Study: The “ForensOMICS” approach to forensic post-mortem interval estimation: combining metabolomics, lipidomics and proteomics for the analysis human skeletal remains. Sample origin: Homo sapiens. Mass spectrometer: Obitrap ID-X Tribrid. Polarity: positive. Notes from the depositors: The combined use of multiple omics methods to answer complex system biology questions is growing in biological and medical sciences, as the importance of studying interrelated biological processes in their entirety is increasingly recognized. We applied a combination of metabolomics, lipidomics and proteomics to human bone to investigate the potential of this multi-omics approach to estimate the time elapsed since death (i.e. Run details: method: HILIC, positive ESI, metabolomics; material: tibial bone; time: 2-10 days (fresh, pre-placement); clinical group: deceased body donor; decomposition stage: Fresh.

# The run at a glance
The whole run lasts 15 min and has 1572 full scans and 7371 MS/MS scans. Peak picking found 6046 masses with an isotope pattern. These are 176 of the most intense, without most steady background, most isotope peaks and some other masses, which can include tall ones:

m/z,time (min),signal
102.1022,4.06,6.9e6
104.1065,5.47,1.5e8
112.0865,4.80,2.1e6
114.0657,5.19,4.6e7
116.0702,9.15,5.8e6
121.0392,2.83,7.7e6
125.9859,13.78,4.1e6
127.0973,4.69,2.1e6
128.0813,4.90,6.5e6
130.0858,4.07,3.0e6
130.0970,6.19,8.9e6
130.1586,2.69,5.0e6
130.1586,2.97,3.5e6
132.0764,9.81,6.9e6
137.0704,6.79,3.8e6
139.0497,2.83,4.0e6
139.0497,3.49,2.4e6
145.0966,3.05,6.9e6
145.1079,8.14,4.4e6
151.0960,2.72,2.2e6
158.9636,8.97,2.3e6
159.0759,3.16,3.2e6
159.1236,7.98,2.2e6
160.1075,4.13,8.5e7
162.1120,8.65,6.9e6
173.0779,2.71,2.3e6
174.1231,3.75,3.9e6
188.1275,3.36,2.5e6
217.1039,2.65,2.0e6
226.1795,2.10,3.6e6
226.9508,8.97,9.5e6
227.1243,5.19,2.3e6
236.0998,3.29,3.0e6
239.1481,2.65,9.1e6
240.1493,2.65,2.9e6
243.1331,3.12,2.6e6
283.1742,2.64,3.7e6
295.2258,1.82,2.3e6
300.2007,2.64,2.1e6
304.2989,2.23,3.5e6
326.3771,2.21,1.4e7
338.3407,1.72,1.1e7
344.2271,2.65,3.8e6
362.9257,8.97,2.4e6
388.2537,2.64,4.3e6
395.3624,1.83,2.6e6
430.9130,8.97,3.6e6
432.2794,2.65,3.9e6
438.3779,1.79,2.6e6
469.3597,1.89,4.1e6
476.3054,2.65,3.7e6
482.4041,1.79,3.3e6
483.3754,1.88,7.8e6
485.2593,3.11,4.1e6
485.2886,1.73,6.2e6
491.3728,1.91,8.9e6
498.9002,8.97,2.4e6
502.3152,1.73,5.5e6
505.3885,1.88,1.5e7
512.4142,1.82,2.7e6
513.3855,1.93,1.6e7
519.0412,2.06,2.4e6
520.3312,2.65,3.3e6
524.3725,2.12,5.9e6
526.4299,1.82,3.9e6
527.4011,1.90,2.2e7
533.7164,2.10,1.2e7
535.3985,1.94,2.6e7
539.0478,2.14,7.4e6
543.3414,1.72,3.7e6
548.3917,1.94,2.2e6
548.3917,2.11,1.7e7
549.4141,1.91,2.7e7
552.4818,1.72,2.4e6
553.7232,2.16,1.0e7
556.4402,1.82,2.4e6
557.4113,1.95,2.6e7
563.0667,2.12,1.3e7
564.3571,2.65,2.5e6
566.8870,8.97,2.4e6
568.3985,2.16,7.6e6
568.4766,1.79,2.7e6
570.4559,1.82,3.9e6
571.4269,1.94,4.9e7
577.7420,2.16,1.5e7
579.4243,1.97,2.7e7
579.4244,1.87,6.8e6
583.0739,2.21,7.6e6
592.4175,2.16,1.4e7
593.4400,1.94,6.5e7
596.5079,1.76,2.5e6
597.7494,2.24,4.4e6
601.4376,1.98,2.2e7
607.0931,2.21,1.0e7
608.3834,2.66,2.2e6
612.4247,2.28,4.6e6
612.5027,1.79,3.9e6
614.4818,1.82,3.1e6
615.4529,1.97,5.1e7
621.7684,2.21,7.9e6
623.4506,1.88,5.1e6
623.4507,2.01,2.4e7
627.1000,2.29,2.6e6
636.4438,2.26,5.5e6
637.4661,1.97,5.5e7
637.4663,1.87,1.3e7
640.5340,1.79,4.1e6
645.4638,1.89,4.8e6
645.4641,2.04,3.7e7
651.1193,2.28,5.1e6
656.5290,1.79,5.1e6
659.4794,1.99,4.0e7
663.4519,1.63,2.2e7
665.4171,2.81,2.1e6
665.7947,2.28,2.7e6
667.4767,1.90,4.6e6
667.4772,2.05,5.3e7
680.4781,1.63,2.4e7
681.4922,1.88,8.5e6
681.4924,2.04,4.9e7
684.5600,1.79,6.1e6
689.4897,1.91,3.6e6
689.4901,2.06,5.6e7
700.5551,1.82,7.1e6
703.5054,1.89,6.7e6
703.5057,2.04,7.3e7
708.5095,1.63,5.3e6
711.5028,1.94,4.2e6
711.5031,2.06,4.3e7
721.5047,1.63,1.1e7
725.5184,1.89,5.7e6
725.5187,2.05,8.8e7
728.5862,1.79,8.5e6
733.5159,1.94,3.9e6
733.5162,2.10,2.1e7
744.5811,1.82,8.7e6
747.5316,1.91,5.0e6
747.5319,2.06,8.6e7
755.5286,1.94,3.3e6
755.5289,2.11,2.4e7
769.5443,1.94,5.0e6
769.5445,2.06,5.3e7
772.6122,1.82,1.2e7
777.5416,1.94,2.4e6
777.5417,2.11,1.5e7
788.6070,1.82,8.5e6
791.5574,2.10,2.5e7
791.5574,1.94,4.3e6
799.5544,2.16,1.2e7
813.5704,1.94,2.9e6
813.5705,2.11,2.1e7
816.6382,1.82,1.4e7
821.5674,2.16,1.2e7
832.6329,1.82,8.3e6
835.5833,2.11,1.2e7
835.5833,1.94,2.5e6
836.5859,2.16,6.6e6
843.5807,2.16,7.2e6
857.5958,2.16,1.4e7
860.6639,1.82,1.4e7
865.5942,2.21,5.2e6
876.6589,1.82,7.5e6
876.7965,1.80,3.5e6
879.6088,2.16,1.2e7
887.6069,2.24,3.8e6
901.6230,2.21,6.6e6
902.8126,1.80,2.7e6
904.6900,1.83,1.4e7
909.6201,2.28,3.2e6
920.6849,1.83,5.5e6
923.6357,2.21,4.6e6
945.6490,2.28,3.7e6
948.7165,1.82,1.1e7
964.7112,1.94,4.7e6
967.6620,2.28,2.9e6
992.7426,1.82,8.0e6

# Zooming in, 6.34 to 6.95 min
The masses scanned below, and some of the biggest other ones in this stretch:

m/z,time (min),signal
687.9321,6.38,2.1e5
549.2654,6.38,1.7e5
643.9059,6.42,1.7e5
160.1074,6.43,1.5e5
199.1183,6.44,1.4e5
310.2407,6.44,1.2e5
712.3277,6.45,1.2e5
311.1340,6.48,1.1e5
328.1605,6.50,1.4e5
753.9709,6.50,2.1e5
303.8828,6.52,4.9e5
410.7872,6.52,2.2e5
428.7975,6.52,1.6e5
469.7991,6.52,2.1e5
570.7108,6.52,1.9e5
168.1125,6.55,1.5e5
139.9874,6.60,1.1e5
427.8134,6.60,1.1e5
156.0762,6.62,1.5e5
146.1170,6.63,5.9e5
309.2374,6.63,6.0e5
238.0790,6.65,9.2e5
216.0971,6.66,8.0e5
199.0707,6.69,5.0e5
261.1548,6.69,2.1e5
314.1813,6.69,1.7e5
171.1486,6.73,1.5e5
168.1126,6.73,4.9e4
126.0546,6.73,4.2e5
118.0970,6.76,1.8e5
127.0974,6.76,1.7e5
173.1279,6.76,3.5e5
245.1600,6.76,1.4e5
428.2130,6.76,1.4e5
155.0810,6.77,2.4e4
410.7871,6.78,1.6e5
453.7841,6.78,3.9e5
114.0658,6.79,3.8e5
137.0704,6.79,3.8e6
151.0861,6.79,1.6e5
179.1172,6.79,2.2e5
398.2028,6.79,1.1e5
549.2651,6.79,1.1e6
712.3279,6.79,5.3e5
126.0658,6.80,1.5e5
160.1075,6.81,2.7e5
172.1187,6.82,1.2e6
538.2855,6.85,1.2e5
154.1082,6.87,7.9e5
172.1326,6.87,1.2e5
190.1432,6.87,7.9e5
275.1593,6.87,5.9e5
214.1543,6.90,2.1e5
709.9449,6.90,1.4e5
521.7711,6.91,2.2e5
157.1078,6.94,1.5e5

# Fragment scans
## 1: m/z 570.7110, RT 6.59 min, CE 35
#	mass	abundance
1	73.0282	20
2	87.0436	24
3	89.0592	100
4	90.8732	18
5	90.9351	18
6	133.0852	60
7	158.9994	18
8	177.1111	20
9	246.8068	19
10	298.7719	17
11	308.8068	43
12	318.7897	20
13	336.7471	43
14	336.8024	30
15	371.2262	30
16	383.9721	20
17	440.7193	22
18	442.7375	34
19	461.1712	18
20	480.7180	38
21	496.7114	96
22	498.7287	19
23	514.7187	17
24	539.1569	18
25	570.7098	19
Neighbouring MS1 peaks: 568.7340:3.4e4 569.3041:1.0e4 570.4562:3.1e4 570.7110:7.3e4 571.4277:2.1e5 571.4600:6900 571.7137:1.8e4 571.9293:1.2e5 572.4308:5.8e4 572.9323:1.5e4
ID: Reads as inorganic or metal-containing ion. (p = 0.65)

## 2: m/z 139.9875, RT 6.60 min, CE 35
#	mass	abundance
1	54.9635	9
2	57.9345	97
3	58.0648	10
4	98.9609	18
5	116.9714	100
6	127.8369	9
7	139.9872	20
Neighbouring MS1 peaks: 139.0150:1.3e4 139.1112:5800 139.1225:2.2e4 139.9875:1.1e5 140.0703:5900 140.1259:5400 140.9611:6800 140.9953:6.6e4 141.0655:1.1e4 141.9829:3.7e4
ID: Reads as inorganic or metal-containing ion. (p = 0.80)

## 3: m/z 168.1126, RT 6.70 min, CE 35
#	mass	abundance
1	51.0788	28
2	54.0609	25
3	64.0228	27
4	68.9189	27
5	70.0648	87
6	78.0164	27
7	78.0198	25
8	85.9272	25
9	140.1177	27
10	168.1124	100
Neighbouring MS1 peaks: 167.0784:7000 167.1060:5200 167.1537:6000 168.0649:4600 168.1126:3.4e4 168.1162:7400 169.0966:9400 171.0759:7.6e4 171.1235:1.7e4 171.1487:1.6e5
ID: Best ion formula, uncertain: C8H14N3O+.

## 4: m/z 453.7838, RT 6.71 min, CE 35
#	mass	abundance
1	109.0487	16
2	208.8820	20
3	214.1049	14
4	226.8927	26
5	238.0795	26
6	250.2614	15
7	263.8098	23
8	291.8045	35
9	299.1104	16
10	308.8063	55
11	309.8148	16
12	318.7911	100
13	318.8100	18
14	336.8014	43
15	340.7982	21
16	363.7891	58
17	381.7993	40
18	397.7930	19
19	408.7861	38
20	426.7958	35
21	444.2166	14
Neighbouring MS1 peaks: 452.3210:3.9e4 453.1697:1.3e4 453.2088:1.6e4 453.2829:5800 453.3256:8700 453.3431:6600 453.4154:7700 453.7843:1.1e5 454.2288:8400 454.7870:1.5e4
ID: Reads as inorganic or metal-containing ion. (p = 0.80)

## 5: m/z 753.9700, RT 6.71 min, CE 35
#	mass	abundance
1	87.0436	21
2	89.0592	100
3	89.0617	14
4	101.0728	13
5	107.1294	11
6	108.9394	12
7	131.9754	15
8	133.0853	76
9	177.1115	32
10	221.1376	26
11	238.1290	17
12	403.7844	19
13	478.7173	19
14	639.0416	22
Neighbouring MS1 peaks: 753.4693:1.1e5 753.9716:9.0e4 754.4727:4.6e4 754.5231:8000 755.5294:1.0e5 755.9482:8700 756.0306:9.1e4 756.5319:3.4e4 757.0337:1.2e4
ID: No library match. No formula scored well. The spectrum may be mixed.

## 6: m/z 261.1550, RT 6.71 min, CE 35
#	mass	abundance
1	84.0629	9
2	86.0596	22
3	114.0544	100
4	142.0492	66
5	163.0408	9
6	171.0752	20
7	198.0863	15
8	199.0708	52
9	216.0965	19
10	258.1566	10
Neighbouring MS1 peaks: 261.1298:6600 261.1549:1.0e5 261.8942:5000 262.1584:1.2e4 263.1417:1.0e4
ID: Best ion formula, uncertain: C10H21N4O4+. (p = 0.88). Likely class: Carboxylic acids and derivatives.
Fragment ions:
- 86.0596: C4H8NO+ (C6H13N3O3 lost)
- 114.0544: C5H8NO2+ (C5H13N3O2 lost)
- 142.0492: C6H8NO3+ (C4H13N3O lost)
- 171.0752: C7H11N2O3+ (C3H10N2O lost)
- 198.0863: C8H12N3O3+
- 216.0965: C8H14N3O4+ (C2H7N lost)

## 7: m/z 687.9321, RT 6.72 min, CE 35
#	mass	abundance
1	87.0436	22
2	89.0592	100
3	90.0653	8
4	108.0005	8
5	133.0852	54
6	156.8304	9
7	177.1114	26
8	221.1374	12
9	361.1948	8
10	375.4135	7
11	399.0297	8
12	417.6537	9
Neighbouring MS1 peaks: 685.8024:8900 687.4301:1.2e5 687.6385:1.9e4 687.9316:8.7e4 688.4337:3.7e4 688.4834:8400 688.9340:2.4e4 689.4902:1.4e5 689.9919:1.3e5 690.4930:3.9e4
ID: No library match. No formula scored well. The spectrum may be mixed.

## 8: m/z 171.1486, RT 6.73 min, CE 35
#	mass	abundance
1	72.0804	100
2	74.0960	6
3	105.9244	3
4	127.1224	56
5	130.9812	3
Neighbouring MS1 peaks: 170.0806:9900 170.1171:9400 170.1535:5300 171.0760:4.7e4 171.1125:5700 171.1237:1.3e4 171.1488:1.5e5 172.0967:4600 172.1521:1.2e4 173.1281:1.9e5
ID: Ion C9H19N2O+, likely [M+H]+ of C9H18N2O; structure open. (p = 0.74).
Fragment ions:
- 72.0804: C4H10N+ (C5H9NO lost)
- 74.0960: C4H12N+ (C5H7NO lost)
- 127.1224: C7H15N2+ (C2H4O lost)

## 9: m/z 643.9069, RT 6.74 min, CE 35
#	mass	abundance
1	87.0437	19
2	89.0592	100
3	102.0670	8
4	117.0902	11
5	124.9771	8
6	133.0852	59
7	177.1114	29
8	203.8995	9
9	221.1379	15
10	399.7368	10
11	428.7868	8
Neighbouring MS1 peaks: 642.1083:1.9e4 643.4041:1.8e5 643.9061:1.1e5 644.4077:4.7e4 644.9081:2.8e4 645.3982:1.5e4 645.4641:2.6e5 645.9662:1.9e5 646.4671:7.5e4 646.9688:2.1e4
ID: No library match. No formula scored well. The spectrum may be mixed.

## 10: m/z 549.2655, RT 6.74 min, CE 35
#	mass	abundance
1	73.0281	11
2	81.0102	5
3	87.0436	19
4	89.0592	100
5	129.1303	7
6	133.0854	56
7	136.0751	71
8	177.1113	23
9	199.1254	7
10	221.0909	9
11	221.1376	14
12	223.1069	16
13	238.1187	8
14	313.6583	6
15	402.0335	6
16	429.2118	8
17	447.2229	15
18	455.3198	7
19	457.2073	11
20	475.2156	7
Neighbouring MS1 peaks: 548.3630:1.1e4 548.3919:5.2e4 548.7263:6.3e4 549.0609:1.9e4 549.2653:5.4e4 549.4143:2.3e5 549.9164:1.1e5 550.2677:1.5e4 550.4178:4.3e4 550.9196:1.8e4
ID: Best ion formula, uncertain: C25H37N6O8+. (p = 0.82) The spectrum may be mixed.
Fragment ions:
- 73.0281: C3H5O2+
- 87.0436: C4H7O2+
- 89.0592: C4H9O2+
- 133.0854: C6H13O3+
- 136.0751: C8H10NO+
- 177.1113: C8H17O4+
- 221.0909: C11H13N2O3+
- 223.1069: C11H15N2O3+
- 429.2118: C22H29N4O5+ (C3H8N2O3 lost)
- 457.2073: C23H29N4O6+ (C2H8N2O2 lost)
- 475.2156: C23H31N4O7+ (C2H6N2O lost)

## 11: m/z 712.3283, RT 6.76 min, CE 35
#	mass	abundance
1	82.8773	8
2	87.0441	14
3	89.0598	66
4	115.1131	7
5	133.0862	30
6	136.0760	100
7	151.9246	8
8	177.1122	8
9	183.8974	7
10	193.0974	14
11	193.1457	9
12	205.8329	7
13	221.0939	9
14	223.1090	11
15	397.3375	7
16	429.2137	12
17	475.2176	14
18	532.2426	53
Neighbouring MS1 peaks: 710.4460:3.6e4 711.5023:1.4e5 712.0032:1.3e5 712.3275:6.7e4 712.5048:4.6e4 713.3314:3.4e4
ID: Best ion formula, uncertain: C34H46N7O10+. (p = 0.51) The spectrum may be mixed.
Fragment ions:
- 87.0441: C4H7O2+
- 223.1090: C14H13N3+•

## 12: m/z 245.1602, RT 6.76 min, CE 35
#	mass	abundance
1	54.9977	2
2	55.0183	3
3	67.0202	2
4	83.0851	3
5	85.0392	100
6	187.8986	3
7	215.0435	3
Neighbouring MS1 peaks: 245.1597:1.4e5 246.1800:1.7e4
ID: Best ion formula, uncertain: C10H21N4O3+. A better scan would help confirm this. (p = 0.77).
Fragment ions:
- 85.0392: C3H5N2O+ (C7H16N2O2 lost)

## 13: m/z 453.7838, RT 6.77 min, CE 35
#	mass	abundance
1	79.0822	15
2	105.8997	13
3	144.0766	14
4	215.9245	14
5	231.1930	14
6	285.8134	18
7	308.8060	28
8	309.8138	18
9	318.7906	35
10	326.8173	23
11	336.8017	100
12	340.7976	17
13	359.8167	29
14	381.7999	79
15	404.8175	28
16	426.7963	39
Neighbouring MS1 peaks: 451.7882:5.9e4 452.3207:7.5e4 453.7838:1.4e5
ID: Reads as inorganic or metal-containing ion. (p = 0.80)

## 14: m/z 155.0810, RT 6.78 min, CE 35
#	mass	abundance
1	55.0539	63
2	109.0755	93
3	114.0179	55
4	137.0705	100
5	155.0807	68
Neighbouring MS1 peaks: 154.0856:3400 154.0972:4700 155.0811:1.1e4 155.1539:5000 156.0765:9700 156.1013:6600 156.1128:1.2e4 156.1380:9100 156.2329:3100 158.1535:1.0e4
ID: Ion C7H11N2O2+, likely [M+H]+ of C7H10N2O2; structure open. (p = 0.89).
Fragment ions:
- 55.0539: C4H7+ (C3H4N2O2 lost)
- 109.0755: C6H9N2+ (CH2O2 lost)
- 137.0705: C7H9N2O+ (H2O lost)
- 155.0807: precursor
Structure candidates for C7H10N2O2 [M+H]+, most likely first:
- 0.28 3-(1H-imidazol-4-yl)-2-methylpropanoic acid, CC(Cc1c[nH]cn1)C(=O)O
- 0.03 3-hydroxy-1,3,3a,4,5,6-hexahydropyrrolo[2,3-b]pyridin-2-one, O=C1NC2=NCCCC2C1O
- 0.69 none of these

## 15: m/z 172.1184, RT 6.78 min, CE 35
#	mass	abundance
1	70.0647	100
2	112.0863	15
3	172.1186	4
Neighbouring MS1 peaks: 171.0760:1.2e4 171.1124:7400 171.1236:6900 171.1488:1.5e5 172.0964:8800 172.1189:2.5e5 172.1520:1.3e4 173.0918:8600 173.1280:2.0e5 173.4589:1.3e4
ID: Ion C6H14N5O+, likely [M+H]+ of C6H13N5O; structure open. (p = 0.78).
Fragment ions:
- 70.0647: C4H8N+ (C2H6N4O lost)
- 112.0863: C5H10N3+ (CH4N2O lost)
- 172.1186: precursor
Structure candidates for C6H13N5O [M+H]+, most likely first:
- 0.16 Moroxydine, N=C(N=C(N)N)N1CCOCC1
- 0.84 none of these

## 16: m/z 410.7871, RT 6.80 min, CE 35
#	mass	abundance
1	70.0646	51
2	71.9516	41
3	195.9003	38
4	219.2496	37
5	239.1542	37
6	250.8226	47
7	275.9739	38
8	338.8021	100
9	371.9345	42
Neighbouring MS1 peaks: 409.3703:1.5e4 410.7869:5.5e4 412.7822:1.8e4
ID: Reads as inorganic or metal-containing ion. (p = 0.65)

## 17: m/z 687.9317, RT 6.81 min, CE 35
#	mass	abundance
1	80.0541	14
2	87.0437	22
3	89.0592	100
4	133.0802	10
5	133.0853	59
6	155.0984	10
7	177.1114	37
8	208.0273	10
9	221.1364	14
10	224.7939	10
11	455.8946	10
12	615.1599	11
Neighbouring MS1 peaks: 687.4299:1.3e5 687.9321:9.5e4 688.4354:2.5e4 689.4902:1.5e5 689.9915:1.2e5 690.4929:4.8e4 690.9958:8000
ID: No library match. No formula scored well. The spectrum may be mixed.

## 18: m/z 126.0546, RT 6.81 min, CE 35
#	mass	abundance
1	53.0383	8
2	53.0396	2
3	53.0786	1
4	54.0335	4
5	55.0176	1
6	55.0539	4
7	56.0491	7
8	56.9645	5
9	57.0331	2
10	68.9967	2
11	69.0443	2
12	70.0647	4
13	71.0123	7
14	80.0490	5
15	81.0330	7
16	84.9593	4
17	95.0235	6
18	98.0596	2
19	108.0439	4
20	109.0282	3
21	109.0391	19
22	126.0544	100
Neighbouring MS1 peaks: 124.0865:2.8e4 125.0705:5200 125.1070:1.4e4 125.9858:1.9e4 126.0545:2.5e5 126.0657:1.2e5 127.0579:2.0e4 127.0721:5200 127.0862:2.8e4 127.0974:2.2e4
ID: Ion C6H8NO2+, likely [M+H]+ of C6H7NO2; structure open. (p = 0.94).
Fragment ions:
- 53.0383: C4H5+ (C2H3NO2 lost)
- 54.0335: C3H4N+ (C3H4O2 lost)
- 55.0176: C3H3O+ (C3H5NO lost)
- 55.0539: C4H7+ (C2HNO2 lost)
- 56.0491: C3H6N+ (C3H2O2 lost)
- 57.0331: C3H5O+ (C3H3NO lost)
- 68.9967: C3HO2+ (C3H7N lost)
- 70.0647: C4H8N+ (C2O2 lost)
- 71.0123: C3H3O2+ (C3H5N lost)
- 80.0490: C5H6N+ (CH2O2 lost)
- 81.0330: C5H5O+ (CH3NO lost)
- 98.0596: C5H8NO+ (CO lost)
- 108.0439: C6H6NO+ (H2O lost)
- 109.0282: C6H5O2+ (NH3 lost)
- 126.0544: precursor
Structure candidates for C6H7NO2 [M+H]+, most likely first:
- 0.06 2-methyl-4H-1,4-oxazepin-5-one, CC1=CNC(=O)C=CO1
- 0.04 Cc1occc(=O)c1N (in silico)
- 0.03 Cc1c(N)occc1=O (in silico)
- 0.87 none of these

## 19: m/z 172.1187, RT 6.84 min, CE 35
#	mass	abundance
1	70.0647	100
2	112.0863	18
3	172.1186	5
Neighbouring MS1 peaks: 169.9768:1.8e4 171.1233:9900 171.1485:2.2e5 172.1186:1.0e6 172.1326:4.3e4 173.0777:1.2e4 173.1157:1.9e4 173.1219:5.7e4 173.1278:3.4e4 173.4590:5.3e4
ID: Ion C6H14N5O+, likely [M+H]+ of C6H13N5O; structure open. (p = 0.87).
Fragment ions:
- 70.0647: C4H8N+ (C2H6N4O lost)
- 112.0863: C5H10N3+ (CH4N2O lost)
- 172.1186: precursor

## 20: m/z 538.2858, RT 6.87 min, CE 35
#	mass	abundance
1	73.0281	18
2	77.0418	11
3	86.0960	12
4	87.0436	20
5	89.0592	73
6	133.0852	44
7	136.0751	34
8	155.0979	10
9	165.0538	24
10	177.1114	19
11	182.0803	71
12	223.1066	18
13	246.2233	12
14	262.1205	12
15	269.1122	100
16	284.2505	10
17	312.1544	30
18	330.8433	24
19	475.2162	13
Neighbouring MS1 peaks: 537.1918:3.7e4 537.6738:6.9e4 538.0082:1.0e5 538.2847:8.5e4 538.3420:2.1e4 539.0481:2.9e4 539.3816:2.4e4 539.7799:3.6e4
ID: Ion C25H40N5O8+, likely [M+NH4]+ of C25H36N4O8; structure open. (p = 0.82) The spectrum may be mixed.
Fragment ions:
- 73.0281: C3H5O2+
- 86.0960: C5H12N+
- 87.0436: C4H7O2+
- 89.0592: C4H9O2+
- 133.0852: C6H13O3+
- 136.0751: C8H10NO+
- 165.0538: C9H9O3+
- 177.1114: C8H17O4+
- 182.0803: C9H12NO3+
- 223.1066: C11H15N2O3+
- 262.1205: C18H16NO+
- 269.1122: C12H17N2O5+
- 312.1544: C14H22N3O5+
- 475.2162: C23H31N4O7+

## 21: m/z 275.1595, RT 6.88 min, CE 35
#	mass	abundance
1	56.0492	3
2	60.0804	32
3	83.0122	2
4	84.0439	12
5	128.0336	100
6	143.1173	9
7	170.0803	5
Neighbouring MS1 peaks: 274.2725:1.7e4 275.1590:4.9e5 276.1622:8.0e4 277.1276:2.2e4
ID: Best ion formula, uncertain: C12H23N2O5+. (p = 0.81).
Fragment ions:
- 60.0804: C3H10N+
- 84.0439: C4H6NO+ (C8H17NO4 lost)
- 128.0336: C5H6NO3+ (C7H17NO2 lost)
- 143.1173: C7H15N2O+ (C5H8O4 lost)
- 170.0803: C8H12NO3+ (C4H11NO2 lost)

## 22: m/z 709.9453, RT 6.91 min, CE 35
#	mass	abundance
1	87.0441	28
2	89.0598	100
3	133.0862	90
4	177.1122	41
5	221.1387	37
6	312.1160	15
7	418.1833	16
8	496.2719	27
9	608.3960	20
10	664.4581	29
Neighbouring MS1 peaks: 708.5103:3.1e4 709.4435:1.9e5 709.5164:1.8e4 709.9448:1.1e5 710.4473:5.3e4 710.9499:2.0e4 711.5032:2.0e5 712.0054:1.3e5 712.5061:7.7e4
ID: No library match. No formula scored well. The spectrum may be mixed.

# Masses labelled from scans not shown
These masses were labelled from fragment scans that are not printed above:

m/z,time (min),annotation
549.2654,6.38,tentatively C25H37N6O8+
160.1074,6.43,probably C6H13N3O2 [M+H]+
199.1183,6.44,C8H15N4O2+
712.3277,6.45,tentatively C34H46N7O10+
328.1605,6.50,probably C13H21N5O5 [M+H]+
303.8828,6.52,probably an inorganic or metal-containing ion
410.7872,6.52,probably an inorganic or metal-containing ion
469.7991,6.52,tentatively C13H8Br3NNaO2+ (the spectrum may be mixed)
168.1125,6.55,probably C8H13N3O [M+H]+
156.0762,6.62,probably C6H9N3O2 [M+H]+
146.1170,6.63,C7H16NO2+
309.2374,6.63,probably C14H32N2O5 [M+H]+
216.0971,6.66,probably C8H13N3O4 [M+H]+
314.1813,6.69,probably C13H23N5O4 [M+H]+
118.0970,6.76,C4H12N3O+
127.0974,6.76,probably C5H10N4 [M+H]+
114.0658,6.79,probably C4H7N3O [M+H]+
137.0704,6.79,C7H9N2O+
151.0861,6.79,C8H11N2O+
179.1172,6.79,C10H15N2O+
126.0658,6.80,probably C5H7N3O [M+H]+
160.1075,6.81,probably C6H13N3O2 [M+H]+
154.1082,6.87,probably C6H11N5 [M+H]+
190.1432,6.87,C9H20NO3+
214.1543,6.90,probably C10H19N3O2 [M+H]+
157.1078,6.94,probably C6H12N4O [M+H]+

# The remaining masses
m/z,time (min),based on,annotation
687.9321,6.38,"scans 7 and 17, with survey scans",probably an isotope peak of 687.4303
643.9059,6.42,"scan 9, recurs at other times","unknown (perhaps background, or a peak's tail)"
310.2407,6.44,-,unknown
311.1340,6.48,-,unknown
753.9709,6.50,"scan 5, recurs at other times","unknown (perhaps background, or a peak's tail)"
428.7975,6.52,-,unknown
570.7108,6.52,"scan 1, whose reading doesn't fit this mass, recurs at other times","unknown (perhaps background, or a peak's tail)"
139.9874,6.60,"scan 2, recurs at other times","probably an inorganic or metal-containing ion (perhaps background, or a peak's tail)"
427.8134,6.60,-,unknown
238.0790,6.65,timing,probably [M+Na]+ of the molecule that gives 216.0971 (C8H13N3O4)
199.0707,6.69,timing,probably [M+H-NH3]+ of the molecule that gives 216.0971 (C8H13N3O4)
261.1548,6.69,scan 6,tentatively C10H21N4O4+
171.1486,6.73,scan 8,probably C9H18N2O [M+H]+
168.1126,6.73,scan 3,tentatively C8H14N3O+
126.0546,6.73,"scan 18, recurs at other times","probably C6H7NO2 [M+H]+ (perhaps background, or a peak's tail)"
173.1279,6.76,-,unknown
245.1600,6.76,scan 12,tentatively C10H21N4O3+
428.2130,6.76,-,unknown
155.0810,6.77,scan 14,probably C7H10N2O2 [M+H]+
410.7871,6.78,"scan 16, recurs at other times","probably an inorganic or metal-containing ion (perhaps background, or a peak's tail)"
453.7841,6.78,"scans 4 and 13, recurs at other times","probably an inorganic or metal-containing ion (perhaps background, or a peak's tail)"
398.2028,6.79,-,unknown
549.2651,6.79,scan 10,tentatively C25H37N6O8+ (the spectrum may be mixed)
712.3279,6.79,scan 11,tentatively C34H46N7O10+ (the spectrum may be mixed)
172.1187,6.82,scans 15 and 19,probably C6H13N5O [M+H]+
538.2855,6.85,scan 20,probably C25H36N4O8 [M+NH4]+ (the spectrum may be mixed)
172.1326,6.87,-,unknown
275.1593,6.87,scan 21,tentatively C12H23N2O5+
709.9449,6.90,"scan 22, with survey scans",probably an isotope peak of 709.4432
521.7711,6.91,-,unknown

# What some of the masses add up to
- At 6.66 min, 3 masses probably come from one molecule, C8H13N3O4: 216.0971 [M+H]+, 238.0790 [M+Na]+ and 199.0707 [M+H-NH3]+.